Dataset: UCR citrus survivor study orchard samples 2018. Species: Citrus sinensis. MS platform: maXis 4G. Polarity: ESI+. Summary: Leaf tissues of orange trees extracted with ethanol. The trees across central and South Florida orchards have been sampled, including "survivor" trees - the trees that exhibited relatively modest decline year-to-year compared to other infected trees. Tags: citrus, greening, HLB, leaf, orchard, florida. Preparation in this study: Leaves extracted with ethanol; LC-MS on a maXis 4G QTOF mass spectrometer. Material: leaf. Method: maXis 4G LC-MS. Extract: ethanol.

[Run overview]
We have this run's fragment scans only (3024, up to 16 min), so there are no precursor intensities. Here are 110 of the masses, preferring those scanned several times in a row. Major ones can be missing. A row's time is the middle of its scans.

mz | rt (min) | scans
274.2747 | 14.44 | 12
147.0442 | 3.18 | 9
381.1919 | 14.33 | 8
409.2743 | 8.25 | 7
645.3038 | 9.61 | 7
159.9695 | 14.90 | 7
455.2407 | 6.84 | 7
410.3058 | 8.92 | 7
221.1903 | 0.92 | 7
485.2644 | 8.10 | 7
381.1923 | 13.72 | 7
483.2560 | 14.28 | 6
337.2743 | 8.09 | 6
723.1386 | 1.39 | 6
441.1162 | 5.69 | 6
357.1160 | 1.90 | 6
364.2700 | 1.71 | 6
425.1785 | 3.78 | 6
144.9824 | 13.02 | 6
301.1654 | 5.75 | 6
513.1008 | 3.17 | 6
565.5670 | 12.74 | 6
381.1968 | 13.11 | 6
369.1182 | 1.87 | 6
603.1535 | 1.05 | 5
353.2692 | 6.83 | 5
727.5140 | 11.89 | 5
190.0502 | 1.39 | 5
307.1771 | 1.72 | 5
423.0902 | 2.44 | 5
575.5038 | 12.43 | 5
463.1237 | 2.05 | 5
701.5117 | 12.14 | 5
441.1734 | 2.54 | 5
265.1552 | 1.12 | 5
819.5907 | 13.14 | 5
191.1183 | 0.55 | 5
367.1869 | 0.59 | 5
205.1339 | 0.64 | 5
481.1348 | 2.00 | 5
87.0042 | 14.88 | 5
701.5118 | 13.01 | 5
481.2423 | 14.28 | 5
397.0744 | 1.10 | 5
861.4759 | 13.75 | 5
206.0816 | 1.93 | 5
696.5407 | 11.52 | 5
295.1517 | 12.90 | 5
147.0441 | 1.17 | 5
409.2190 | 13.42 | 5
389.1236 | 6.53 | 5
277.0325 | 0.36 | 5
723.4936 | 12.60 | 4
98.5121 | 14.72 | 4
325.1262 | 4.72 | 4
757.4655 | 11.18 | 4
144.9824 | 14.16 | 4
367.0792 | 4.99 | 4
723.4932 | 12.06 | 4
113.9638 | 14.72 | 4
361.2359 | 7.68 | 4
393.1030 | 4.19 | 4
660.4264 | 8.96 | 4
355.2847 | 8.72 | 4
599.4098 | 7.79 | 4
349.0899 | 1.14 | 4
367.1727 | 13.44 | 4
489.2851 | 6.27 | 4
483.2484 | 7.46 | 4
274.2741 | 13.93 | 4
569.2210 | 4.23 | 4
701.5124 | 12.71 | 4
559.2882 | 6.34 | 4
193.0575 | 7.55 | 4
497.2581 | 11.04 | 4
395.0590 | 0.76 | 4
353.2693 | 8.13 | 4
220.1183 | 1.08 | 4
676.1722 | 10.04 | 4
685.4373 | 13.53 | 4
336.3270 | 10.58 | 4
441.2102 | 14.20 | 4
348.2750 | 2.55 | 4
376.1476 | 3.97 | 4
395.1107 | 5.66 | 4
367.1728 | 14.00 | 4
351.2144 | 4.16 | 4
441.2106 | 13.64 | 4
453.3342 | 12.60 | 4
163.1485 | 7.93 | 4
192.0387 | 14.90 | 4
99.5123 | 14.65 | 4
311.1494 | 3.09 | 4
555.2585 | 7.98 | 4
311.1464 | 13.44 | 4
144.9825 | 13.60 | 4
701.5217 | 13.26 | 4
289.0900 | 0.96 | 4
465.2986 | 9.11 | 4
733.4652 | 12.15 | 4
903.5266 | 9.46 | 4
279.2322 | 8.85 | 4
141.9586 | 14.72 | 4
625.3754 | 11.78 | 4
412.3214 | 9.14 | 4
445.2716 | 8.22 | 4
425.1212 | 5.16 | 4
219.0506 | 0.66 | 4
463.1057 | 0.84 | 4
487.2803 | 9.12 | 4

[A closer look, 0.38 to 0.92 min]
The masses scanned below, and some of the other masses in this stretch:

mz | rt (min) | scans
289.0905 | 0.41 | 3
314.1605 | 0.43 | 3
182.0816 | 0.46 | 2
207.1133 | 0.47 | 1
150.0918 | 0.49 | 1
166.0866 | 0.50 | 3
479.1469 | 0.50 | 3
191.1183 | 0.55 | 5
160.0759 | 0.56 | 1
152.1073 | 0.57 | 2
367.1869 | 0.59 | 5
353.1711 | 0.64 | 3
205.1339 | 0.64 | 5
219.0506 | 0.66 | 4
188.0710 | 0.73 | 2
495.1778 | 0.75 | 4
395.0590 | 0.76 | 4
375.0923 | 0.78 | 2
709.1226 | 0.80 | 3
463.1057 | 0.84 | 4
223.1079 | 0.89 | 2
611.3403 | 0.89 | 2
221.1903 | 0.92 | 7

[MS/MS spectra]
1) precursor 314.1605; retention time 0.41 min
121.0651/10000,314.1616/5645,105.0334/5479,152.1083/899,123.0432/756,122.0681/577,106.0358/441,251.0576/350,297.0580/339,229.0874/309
Composition C15H24NO6+; not identified further. Estimated probability 0.96.
Peaks: 314.1616 = precursor; 123.0432 = C7H7O2+; 121.0651 = C8H9O+; 105.0334 = C7H5O+

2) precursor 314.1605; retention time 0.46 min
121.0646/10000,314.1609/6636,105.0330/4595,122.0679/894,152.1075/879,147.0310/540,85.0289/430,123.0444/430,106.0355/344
Composition C15H24NO6+; not identified further. Estimated probability 0.96.
Peaks: 314.1609 = precursor; 152.1075 = C9H14NO+; 123.0444 = C7H7O2+; 121.0646 = C8H9O+; 105.0330 = C7H5O+; 85.0289 = C4H5O2+

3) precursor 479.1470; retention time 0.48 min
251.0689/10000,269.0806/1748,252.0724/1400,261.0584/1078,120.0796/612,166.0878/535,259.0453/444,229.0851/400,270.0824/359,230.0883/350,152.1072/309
Composition C28H24NaO6+; not identified further. Estimated probability 0.99. Class: Coumarins and derivatives.
Peaks: 269.0806 = C16H13O4+; 251.0689 = C14H12NaO3+; 229.0851 = C14H13O3+

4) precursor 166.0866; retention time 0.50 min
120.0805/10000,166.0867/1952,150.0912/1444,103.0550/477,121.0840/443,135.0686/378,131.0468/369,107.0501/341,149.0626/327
Composition C9H12NO2+; not identified further. Estimated probability 1.00. Class: Carboxylic acids and derivatives.
Peaks: 166.0867 = precursor; 120.0805 = C8H10N+; 103.0550 = C8H7+

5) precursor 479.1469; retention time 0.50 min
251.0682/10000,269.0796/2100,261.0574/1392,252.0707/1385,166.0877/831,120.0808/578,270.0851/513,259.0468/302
Composition C28H24NaO6+; not identified further. Estimated probability 0.99. Class: Coumarins and derivatives.
Peaks: 251.0682 = C14H12NaO3+

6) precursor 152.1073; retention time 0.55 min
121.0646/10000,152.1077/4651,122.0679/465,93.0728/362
Composition C9H14NO+; not identified further. Estimated probability 1.00.
Peaks: 152.1077 = precursor; 121.0646 = C8H9O+

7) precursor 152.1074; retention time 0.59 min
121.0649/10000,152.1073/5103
Composition C9H14NO+; not identified further. Estimated probability 1.00.
Peaks: 152.1073 = precursor; 121.0649 = C8H9O+

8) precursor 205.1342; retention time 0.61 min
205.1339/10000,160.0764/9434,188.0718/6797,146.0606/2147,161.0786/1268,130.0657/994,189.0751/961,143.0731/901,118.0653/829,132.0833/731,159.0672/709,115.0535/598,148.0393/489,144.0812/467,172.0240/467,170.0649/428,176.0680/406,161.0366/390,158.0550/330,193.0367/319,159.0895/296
C12H17N2O+; most likely C12H16N2O as [M+H]+. No structure assigned. Estimated probability 0.93. Class: Indoles and derivatives.
Peaks: 205.1339 = precursor; 160.0764 = C10H10NO+; 146.0606 = C9H8NO+; 144.0812 = C10H10N+; 130.0657 = C9H8N+; 118.0653 = C8H8N+; 115.0535 = C9H7+
Possible structures for C12H16N2O [M+H]+ (probability): Psilocin, CN(C)CCc1c[nH]c2cccc(O)c12 30%; Bufotenine, CN(C)CCc1c[nH]c2ccc(O)cc12 3%; something else 67%

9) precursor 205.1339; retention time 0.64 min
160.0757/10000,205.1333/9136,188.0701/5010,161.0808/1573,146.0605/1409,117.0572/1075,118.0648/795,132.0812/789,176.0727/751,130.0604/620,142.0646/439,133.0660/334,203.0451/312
C12H17N2O+; most likely C12H16N2O as [M+H]+. No structure assigned. Estimated probability 0.92.
Peaks: 205.1333 = precursor; 160.0757 = C10H10NO+; 146.0605 = C9H8NO+; 142.0646 = C10H8N+; 132.0812 = C9H10N+; 118.0648 = C8H8N+; 117.0572 = C8H7N+•
Possible structures for C12H16N2O [M+H]+ (probability): Psilocin, CN(C)CCc1c[nH]c2cccc(O)c12 30%; Bufotenine, CN(C)CCc1c[nH]c2ccc(O)cc12 3%; something else 67%

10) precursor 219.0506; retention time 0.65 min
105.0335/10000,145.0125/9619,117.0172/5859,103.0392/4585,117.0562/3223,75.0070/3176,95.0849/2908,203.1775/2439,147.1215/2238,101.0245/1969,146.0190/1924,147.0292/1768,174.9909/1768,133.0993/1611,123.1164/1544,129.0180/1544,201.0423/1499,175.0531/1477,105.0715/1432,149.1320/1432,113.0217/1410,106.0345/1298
Tentative composition C8H11O7+. This scan alone may not settle the call.

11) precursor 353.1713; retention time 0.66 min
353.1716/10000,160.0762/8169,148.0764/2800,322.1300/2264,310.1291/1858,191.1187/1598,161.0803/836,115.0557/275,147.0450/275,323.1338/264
[M+H]+ of C17H24N2O6; a weak lead is CNCCc1c[nH]c2ccc(OC3OC(CO)C(O)C(O)C3O)cc12 or something close to it. Estimated probability 0.63. Class: Organooxygen compounds.
Peaks: 353.1716 = precursor; 310.1291 = C15H20NO6+; 191.1187 = C11H15N2O+; 160.0762 = C10H10NO+; 148.0764 = C9H10NO+

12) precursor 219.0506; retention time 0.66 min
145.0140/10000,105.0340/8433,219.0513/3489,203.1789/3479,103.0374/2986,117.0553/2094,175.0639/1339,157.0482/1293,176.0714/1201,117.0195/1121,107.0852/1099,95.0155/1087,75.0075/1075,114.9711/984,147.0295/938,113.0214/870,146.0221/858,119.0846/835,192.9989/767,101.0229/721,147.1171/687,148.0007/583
Tentative composition C8H11O7+. This scan alone may not settle the call. Estimated probability 0.81.
Peaks: 219.0513 = precursor; 147.0295 = C5H7O5+; 145.0140 = C5H5O5+; 117.0553 = C5H9O3+; 105.0340 = C7H5O+; 101.0229 = C4H5O3+; 75.0075 = C2H3O3+

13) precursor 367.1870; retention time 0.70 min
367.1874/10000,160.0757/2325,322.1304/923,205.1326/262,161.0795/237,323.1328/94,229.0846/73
[M+H]+ of C18H26N2O6; a weak lead is CN(C)CCc1c[nH]c2ccc(OC3OC(CO)C(O)C(O)C3O)cc12 or something close to it. Estimated probability 0.54.
Peaks: 367.1874 = precursor; 205.1326 = C12H17N2O+; 160.0757 = C10H10NO+

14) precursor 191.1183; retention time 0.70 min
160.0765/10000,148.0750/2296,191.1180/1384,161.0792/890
C11H15N2O+; most likely C11H14N2O as [M+H]+. No structure assigned. Estimated probability 0.87. Class: Indoles and derivatives. This scan alone may not settle the call.
Peaks: 191.1180 = precursor; 160.0765 = C10H10NO+; 148.0750 = C9H10NO+
Possible structures for C11H14N2O [M+H]+ (probability): N-Methylserotonin, CNCCc1c[nH]c2ccc(O)cc12 29%; Norpsilocin, CNCCc1c[nH]c2cccc(O)c12 20%; something else 51%

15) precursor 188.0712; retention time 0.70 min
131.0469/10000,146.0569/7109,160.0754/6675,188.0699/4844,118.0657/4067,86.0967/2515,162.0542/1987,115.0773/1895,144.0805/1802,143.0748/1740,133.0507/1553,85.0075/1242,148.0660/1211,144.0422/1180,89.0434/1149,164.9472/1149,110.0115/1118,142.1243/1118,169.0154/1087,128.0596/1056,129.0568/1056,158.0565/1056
Tentative composition C11H10NO2+.

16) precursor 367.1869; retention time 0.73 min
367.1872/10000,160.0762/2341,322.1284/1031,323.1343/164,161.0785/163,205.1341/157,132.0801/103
[M+H]+ of C18H26N2O6; a weak lead is CN(C)CCc1c[nH]c2ccc(OC3OC(CO)C(O)C(O)C3O)cc12 or something close to it. Estimated probability 0.54.
Peaks: 367.1872 = precursor; 322.1284 = C16H20NO6+; 205.1341 = C12H17N2O+; 160.0762 = C10H10NO+; 132.0801 = C9H10N+

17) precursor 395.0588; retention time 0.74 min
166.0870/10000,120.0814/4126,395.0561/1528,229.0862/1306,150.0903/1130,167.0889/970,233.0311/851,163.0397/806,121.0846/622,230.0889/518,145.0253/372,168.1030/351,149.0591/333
Tentative composition C17H20BrN2O4+. Estimated probability 0.61.
Peaks: 395.0561 = precursor; 229.0862 = C14H13O3+; 166.0870 = C9H12NO2+; 163.0397 = C9H7O3+; 120.0814 = C8H10N+

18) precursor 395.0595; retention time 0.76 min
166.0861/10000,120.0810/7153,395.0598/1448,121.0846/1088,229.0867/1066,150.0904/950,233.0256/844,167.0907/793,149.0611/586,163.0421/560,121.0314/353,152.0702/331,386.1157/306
Tentative composition C17H20BrN2O4+. Estimated probability 0.61.
Peaks: 395.0598 = precursor; 229.0867 = C14H13O3+; 166.0861 = C9H12NO2+; 150.0904 = C9H12NO+; 120.0810 = C8H10N+

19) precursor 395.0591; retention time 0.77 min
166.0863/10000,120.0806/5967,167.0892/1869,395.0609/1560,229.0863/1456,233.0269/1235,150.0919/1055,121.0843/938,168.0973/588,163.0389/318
Tentative composition C17H20BrN2O4+. Estimated probability 0.61.
Peaks: 395.0609 = precursor; 229.0863 = C14H13O3+; 166.0863 = C9H12NO2+; 150.0919 = C9H12NO+; 120.0806 = C8H10N+

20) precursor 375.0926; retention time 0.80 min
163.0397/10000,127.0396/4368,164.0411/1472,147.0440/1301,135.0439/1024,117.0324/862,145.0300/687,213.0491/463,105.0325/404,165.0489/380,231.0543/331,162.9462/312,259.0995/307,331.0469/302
Tentative composition C15H19O11+. This scan alone may not settle the call. Estimated probability 0.81.
Peaks: 163.0397 = C9H7O3+; 147.0440 = C9H7O2+; 135.0439 = C8H7O2+; 127.0396 = C6H7O3+

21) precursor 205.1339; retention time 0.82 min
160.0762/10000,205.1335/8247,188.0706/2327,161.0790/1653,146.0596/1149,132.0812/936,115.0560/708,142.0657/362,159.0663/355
C12H17N2O+; most likely C12H16N2O as [M+H]+. No structure assigned. Estimated probability 0.94. Class: Indoles and derivatives.
Peaks: 205.1335 = precursor; 160.0762 = C10H10NO+; 146.0596 = C9H8NO+; 132.0812 = C9H10N+
Possible structures for C12H16N2O [M+H]+ (probability): Psilocin, CN(C)CCc1c[nH]c2cccc(O)c12 30%; Bufotenine, CN(C)CCc1c[nH]c2ccc(O)cc12 3%; something else 67%

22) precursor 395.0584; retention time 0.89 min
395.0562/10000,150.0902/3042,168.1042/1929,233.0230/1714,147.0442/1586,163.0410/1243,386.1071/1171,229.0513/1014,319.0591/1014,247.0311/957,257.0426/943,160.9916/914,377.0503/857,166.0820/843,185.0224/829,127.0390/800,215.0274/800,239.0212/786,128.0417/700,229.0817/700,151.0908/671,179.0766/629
Small ions: 127.0390 C6H7O3+. No formula scored well. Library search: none.

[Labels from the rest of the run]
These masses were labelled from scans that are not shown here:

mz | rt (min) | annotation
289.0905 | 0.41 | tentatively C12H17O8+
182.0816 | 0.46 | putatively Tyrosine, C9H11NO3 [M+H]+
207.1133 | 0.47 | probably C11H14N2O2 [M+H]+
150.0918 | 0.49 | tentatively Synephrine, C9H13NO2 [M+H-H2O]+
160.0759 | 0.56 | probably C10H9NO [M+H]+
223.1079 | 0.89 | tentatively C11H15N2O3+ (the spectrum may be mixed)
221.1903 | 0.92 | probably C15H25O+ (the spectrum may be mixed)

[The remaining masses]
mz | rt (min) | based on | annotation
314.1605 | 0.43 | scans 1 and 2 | C15H24NO6+
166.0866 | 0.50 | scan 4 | C9H12NO2+
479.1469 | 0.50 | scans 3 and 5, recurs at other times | C28H24NaO6+ (perhaps background, or a peak's tail)
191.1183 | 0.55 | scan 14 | probably C11H14N2O [M+H]+
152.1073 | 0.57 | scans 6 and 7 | C9H14NO+
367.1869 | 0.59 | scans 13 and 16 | tentatively CN(C)CCc1c[nH]c2ccc(OC3OC(CO)C(O)C(O)C3O)cc12 or an isomer, C18H26N2O6 [M+H]+
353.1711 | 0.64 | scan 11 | tentatively CNCCc1c[nH]c2ccc(OC3OC(CO)C(O)C(O)C3O)cc12 or an isomer, C17H24N2O6 [M+H]+
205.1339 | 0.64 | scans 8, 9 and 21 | probably C12H16N2O [M+H]+
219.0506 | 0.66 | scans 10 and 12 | tentatively C8H11O7+
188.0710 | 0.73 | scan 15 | tentatively C11H10NO2+
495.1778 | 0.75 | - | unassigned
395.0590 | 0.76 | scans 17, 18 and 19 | tentatively C17H20BrN2O4+
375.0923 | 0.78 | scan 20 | tentatively C15H19O11+
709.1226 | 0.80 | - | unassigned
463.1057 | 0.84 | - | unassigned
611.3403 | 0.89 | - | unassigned